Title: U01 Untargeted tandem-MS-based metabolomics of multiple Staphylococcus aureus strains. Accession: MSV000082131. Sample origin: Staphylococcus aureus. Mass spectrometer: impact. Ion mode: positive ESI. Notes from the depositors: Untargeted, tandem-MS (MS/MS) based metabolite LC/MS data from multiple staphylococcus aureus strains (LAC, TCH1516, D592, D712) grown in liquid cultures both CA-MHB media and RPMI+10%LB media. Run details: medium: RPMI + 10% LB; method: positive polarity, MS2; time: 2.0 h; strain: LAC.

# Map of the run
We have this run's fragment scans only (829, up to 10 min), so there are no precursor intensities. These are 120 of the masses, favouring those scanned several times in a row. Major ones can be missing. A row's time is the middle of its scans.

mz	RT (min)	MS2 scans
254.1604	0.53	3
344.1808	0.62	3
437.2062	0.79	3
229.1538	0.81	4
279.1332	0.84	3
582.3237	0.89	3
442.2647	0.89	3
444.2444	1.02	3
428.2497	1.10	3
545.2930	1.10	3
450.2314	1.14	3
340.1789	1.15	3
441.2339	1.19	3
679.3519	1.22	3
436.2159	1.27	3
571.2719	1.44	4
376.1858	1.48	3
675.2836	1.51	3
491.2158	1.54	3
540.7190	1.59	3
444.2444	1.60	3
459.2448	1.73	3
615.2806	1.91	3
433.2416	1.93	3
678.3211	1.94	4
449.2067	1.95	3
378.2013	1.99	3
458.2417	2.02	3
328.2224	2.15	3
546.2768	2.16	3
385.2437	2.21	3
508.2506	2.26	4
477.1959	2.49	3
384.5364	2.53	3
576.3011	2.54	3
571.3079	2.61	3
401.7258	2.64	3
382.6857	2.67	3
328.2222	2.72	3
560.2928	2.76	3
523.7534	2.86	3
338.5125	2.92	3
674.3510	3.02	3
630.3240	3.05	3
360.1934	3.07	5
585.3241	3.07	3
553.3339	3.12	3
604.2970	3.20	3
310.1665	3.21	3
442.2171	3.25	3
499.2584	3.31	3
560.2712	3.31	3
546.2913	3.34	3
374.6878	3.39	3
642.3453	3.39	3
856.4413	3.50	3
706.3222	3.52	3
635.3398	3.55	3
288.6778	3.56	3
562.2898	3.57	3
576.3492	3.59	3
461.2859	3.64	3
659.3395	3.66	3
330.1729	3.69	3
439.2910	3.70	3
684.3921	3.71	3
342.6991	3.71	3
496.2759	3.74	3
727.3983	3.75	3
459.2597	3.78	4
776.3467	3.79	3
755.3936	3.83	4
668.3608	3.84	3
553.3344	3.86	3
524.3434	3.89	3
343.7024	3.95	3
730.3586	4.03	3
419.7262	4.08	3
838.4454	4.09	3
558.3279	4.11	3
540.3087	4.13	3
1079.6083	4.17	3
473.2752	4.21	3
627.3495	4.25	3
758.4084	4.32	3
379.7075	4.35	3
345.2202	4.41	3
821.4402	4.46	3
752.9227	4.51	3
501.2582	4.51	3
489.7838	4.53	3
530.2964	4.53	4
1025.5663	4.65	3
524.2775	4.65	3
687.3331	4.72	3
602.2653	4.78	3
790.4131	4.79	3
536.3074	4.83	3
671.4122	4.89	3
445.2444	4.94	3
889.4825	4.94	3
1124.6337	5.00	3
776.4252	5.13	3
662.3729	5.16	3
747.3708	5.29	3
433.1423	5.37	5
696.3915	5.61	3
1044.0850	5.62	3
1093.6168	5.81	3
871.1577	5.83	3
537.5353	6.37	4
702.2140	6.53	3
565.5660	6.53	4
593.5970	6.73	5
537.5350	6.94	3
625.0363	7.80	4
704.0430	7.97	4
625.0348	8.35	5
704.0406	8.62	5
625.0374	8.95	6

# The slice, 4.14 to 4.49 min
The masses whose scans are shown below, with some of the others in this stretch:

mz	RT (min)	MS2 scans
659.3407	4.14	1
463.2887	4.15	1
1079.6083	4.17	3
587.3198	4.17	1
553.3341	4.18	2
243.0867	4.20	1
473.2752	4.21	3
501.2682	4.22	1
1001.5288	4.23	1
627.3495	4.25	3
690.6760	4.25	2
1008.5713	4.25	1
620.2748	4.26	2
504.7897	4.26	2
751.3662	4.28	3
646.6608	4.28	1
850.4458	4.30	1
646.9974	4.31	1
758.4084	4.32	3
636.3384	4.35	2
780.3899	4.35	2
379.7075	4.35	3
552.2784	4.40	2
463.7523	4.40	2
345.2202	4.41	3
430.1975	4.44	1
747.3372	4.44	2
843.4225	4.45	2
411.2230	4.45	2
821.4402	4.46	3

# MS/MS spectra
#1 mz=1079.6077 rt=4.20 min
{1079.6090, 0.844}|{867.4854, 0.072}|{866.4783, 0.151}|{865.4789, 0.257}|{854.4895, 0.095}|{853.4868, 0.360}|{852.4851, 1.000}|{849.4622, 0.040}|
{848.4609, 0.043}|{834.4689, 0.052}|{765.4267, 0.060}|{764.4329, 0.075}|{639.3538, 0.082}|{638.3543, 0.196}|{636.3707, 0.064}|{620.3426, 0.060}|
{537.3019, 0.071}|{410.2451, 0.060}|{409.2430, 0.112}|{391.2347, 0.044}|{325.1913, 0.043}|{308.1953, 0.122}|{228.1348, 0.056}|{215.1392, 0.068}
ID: Tentatively CCC(C)C(NC(=O)C(N)CC(N)=O)C(=O)N1CCCC1C(=O)N1CCCC1C(=O)NC(CC(C)C)C(=O)NC(C(=O)NC(CCC(N)=O)C(=O)NC(C(=O)N1CCCC1C(=O)NC(C(=O)O)C(C)C)C(C)O)C(C)O or a related isomer (C49H82N12O15, [M+H]+).
Assigned peaks: 1079.6090 C49H83N12O15+ (precursor); 308.1953 C16H26N3O3+
Candidates for C49H82N12O15 [M+H]+, with the chance of each: CCC(C)C(NC(=O)C(N)CC(N)=O)C(=O)N1CCCC1C(=O)N1CCCC1C(=O)NC(CC(C)C)C(=O)NC(C(=O)NC(CCC(N)=O)C(=O)NC(C(=O)N1CCCC1C(=O)NC(C(=O)O)C(C)C)C(C)O)C(C)O 34%; CC(C)CC(NC(=O)C1CCCN1C(=O)C1CCCN1C(=O)C(CC(C)C)NC(=O)C(N)CC(N)=O)C(=O)NC(C(=O)NC(CCC(N)=O)C(=O)NC(C(=O)N1CCCC1C(=O)NC(C(=O)O)C(C)C)C(C)O)C(C)O (in silico) 3%; something else 63%

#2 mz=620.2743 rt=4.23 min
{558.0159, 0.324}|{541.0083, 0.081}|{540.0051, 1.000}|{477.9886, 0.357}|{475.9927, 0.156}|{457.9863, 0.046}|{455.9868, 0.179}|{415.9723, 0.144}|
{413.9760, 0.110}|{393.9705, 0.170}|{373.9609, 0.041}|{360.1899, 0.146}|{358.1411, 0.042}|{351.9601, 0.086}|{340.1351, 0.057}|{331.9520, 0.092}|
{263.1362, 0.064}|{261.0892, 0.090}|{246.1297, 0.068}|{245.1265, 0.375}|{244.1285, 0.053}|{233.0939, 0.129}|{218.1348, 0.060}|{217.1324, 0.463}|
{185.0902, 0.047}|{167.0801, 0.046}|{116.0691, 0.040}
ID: C29H42N5O8S+; most likely C29H41N5O8S as [M+H]+. No structure assigned. Some main peaks are unassigned, so the spectrum may be mixed.

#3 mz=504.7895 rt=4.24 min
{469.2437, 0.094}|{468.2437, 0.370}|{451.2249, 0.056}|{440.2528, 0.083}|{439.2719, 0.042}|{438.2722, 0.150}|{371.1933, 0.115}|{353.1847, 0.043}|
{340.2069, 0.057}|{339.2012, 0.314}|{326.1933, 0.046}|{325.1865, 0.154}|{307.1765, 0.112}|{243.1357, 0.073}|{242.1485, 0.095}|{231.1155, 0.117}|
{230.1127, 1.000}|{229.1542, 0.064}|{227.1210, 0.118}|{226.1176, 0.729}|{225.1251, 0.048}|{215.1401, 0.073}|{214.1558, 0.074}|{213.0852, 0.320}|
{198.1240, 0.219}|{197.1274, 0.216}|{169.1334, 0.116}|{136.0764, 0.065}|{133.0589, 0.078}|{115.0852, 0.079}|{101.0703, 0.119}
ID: Low-mass fragments fit 169.1334 C9H17N2O+, 115.0852 C5H11N2O+, 101.0703 C4H9N2O+.

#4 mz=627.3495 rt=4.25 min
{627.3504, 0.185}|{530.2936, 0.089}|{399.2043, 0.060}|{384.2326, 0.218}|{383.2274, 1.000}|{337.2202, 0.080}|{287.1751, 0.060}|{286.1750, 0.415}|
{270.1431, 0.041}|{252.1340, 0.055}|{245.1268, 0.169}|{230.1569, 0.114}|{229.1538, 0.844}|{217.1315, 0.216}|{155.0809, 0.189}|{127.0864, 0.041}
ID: [M+H]+ of C32H46N6O7; probably Isoleucine, L-prolyl-phenylalanyl-prolylglycyl-prolyl-, CCC(C)C(NC(=O)C1CCCN1C(=O)CNC(=O)C1CCCN1C(=O)C(Cc1ccccc1)NC(=O)C1CCCN1)C(=O)O or a near isomer. Class: Polypeptides.
Assigned peaks: 627.3504 C32H47N6O7+ (precursor); 530.2936 C27H40N5O6+; 286.1750 C13H24N3O4+; 270.1431 C12H20N3O4+; 245.1268 C14H17N2O2+; 229.1538 C11H21N2O3+; 217.1315 C13H17N2O+; 155.0809 C7H11N2O2+; 127.0864 C6H11N2O+

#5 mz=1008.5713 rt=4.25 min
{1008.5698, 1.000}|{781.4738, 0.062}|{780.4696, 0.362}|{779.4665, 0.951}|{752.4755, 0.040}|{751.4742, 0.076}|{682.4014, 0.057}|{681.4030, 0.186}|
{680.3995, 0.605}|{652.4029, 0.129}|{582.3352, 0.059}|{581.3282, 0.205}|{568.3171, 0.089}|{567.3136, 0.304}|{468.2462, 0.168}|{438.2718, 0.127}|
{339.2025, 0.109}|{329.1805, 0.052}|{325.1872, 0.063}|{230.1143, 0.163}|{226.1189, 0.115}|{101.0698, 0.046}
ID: Tentatively CCC(C)C(NC(=O)C(CCC(=O)O)NC(=O)C(CC(C)C)NC(=O)C(CCC(N)=O)NC(=O)C1CCCN1C(=O)C(N)C(C)C)C(=O)NC(C(=O)N1CCCC1C(=O)NC(CC(N)=O)C(=O)O)C(C)C or a related isomer (C46H77N11O14, [M+H]+).
Assigned peaks: 1008.5698 C46H78N11O14+ (precursor); 101.0698 C4H9N2O+

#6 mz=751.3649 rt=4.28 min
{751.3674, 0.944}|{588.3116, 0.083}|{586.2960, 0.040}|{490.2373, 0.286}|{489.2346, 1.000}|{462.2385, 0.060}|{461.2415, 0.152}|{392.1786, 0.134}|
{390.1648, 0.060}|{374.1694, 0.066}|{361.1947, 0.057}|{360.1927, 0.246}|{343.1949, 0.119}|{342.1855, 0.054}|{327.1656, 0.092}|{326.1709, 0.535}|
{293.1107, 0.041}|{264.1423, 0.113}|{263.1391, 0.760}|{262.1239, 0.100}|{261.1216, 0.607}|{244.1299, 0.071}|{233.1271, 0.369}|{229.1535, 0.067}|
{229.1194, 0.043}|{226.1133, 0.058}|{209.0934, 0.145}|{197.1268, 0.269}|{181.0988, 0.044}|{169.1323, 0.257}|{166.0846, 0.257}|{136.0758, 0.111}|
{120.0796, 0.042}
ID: [M+H]+ of C38H50N6O10; probably CC(C)C(NC(=O)C1CCCN1C(=O)C(N)Cc1ccc(O)cc1)C(=O)NC(CCC(=O)O)C(=O)N1CCCC1C(=O)NC(Cc1ccccc1)C(=O)O or a near isomer.
Assigned peaks: 751.3674 C38H51N6O10+ (precursor); 392.1786 C19H26N3O6+; 261.1216 C14H17N2O3+; 233.1271 C13H17N2O2+; 229.1535 C11H21N2O3+; 226.1133 C5H16N5O5+; 209.0934 C15H13O+; 197.1268 C10H17N2O2+; 181.0988 C14H13+; 169.1323 C9H17N2O+; 166.0846 C9H12NO2+; 136.0758 C8H10NO+; 120.0796 C8H10N+

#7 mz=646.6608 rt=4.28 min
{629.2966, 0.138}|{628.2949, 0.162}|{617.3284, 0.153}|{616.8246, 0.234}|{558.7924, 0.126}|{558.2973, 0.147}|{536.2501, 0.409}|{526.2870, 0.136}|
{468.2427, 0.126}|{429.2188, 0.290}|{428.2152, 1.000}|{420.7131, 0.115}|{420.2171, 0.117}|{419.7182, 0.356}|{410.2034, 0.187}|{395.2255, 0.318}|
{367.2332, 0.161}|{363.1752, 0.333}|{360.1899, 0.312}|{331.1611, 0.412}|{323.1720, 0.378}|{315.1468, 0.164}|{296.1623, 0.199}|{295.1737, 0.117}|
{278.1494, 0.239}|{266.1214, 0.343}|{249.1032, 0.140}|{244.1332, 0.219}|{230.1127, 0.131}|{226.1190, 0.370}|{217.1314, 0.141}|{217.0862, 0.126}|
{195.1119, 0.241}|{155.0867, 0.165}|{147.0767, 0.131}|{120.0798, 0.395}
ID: Low-mass fragments fit 120.0798 C8H10N+.

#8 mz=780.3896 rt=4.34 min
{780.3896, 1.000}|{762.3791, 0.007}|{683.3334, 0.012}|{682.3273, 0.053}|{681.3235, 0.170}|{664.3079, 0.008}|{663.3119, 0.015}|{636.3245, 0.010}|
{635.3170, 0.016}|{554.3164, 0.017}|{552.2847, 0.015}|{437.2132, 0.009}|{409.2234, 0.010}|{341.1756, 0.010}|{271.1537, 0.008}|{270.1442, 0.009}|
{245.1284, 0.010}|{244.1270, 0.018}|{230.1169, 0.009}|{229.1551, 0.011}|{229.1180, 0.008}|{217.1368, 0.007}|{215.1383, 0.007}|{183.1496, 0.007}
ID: C37H55N7NaO10+; most likely C37H55N7O10 as [M+Na]+. No structure assigned. This ion alone may not settle the call.
Assigned peaks: 780.3896 C37H55N7NaO10+ (precursor); 762.3791 C37H53N7NaO9+; 681.3235 C34H45N6O9+; 230.1169 C14H16NO2+

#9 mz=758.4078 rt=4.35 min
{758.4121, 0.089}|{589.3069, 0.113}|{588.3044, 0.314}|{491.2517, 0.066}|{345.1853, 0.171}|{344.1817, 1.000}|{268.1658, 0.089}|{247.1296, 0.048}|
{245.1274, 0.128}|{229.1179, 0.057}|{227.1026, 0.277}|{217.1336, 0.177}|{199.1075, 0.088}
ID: Elutes with scan 8, and together they fit one molecule, C37H55N7O10, as [M+Na]+ there and [M+H]+ here. That would make the ion C37H56N7O10+.
Assigned peaks: 588.3044 C34H42N3O6+; 245.1274 C14H17N2O2+; 217.1336 C13H17N2O+; 199.1075 C9H15N2O3+
Candidates for C37H55N7O10 [M+H]+, with the chance of each: CC(NC(=O)C(N)C(C)C)C(=O)N1CCCC1C(=O)NC(Cc1ccccc1)C(=O)N1CCCC1C(=O)NC(CCC(=O)O)C(=O)NC(C(=O)O)C(C)C (in silico) 22%; something else 78%

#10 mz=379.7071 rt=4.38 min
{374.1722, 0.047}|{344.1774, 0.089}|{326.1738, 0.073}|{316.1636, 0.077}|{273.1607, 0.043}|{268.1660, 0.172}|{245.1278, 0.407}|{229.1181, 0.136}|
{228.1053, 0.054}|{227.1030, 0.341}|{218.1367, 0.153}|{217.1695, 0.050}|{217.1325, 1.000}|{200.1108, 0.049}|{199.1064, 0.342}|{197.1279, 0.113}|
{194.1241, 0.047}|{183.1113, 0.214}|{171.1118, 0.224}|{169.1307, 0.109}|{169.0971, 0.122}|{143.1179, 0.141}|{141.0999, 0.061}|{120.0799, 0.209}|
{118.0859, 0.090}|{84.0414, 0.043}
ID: Low-mass fragments fit 143.1179 C7H15N2O+, 120.0799 C8H10N+, 118.0859 C5H12NO2+.

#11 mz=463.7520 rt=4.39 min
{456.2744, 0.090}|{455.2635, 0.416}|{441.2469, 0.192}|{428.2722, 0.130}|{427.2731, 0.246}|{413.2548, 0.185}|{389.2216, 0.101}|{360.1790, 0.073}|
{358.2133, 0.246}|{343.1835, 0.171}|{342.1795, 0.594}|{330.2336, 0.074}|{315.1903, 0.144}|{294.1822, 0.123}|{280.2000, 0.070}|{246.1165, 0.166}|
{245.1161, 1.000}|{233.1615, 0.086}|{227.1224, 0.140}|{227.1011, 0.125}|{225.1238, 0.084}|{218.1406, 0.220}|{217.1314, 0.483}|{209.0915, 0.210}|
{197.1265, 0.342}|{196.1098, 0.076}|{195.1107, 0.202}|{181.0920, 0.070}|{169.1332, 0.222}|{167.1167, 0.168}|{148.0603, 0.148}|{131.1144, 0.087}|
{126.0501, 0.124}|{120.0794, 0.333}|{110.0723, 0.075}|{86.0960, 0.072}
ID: Low-mass fragments fit 169.1332 C9H17N2O+, 86.0960 C5H12N+.

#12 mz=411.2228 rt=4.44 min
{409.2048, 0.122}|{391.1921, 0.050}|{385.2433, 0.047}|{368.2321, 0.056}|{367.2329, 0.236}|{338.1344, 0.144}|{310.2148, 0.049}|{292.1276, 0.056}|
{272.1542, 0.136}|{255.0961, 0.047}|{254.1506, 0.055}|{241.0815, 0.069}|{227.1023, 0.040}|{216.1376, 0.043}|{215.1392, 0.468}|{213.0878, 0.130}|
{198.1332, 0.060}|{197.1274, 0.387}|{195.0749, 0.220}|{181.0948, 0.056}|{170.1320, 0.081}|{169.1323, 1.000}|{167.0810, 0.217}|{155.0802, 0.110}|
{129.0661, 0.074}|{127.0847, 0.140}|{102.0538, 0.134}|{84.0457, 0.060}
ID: Neutral losses: CO2 to 367.2329. Low-mass fragments fit 102.0538 C4H8NO2+.

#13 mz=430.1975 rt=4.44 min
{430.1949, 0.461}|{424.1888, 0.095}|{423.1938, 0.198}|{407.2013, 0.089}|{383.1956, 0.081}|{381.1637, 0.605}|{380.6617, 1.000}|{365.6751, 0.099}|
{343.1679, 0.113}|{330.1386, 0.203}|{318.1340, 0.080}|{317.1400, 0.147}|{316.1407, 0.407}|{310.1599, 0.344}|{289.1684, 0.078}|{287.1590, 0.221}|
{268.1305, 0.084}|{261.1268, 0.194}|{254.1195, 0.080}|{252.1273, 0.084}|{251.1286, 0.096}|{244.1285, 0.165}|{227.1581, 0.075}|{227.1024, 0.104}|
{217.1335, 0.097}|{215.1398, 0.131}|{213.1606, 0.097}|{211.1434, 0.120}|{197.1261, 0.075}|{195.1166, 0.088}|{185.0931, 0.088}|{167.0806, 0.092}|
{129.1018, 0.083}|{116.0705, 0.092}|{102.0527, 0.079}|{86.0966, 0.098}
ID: Low-mass fragments fit 116.0705 C5H10NO2+, 86.0966 C5H12N+.

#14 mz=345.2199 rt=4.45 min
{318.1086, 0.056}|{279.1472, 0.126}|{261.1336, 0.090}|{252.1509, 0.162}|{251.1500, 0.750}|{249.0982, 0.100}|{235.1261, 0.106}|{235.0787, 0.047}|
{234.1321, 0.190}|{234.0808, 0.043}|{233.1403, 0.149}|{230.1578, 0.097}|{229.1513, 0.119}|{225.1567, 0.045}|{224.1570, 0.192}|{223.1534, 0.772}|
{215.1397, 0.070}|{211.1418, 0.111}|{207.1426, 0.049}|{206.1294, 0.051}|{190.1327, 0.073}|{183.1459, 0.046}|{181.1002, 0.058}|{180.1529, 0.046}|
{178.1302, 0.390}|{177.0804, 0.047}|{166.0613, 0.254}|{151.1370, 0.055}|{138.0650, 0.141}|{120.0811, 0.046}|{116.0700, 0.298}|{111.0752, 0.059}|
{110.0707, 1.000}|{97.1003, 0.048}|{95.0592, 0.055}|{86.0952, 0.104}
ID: Reads as magnesium adduct ion (MgC13H34N2O5Na+).

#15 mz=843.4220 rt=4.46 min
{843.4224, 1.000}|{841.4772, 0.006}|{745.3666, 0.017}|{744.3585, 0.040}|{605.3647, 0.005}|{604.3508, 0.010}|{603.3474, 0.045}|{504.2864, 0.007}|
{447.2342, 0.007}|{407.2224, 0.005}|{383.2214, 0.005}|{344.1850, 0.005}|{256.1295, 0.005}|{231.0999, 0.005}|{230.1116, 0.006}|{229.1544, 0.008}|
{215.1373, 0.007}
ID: C38H60N8NaO12+; most likely C38H60N8O12 as [M+Na]+. No structure assigned. This ion alone may not settle the call.
Assigned peaks: 843.4224 C38H60N8NaO12+ (precursor); 231.0999 C14H15O3+

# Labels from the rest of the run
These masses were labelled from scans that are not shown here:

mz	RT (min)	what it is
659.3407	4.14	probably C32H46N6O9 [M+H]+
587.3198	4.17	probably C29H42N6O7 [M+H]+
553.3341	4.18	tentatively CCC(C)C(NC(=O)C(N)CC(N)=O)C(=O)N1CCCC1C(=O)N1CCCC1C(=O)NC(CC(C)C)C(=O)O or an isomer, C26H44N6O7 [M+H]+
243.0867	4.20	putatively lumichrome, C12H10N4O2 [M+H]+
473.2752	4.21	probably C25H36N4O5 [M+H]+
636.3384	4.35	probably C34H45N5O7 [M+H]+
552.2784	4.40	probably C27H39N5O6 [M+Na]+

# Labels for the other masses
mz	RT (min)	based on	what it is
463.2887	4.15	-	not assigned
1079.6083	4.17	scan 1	tentatively CCC(C)C(NC(=O)C(N)CC(N)=O)C(=O)N1CCCC1C(=O)N1CCCC1C(=O)NC(CC(C)C)C(=O)NC(C(=O)NC(CCC(N)=O)C(=O)NC(C(=O)N1CCCC1C(=O)NC(C(=O)O)C(C)C)C(C)O)C(C)O or an isomer, C49H82N12O15 [M+H]+
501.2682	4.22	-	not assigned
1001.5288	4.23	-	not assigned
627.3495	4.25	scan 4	likely Isoleucine, L-prolyl-phenylalanyl-prolylglycyl-prolyl- or an isomer, C32H46N6O7 [M+H]+
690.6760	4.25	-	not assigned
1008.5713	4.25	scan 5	tentatively CCC(C)C(NC(=O)C(CCC(=O)O)NC(=O)C(CC(C)C)NC(=O)C(CCC(N)=O)NC(=O)C1CCCN1C(=O)C(N)C(C)C)C(=O)NC(C(=O)N1CCCC1C(=O)NC(CC(N)=O)C(=O)O)C(C)C or an isomer, C46H77N11O14 [M+H]+
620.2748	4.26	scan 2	probably C29H41N5O8S [M+H]+ (the spectrum may be mixed)
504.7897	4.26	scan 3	not assigned
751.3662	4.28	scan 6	likely CC(C)C(NC(=O)C1CCCN1C(=O)C(N)Cc1ccc(O)cc1)C(=O)NC(CCC(=O)O)C(=O)N1CCCC1C(=O)NC(Cc1ccccc1)C(=O)O or an isomer, C38H50N6O10 [M+H]+
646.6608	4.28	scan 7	not assigned
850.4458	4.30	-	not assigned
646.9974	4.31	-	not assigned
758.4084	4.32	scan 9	probably C37H55N7O10 [M+H]+
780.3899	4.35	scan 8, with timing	probably [M+Na]+ of the molecule that gives 758.4084 (C37H55N7O10)
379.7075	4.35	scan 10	not assigned
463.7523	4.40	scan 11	not assigned
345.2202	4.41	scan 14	probably a magnesium adduct ion
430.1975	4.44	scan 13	not assigned
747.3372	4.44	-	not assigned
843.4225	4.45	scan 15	probably C38H60N8O12 [M+Na]+
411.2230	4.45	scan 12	not assigned
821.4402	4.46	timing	probably [M+H]+ of the molecule that gives 843.4225 (C38H60N8O12)

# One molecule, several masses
- At 4.32 min, 2 masses probably come from one molecule, C37H55N7O10: 758.4084 [M+H]+ and 780.3899 [M+Na]+.
- At 4.45 min, 2 masses probably come from one molecule, C38H60N8O12: 843.4225 [M+Na]+ and 821.4402 [M+H]+.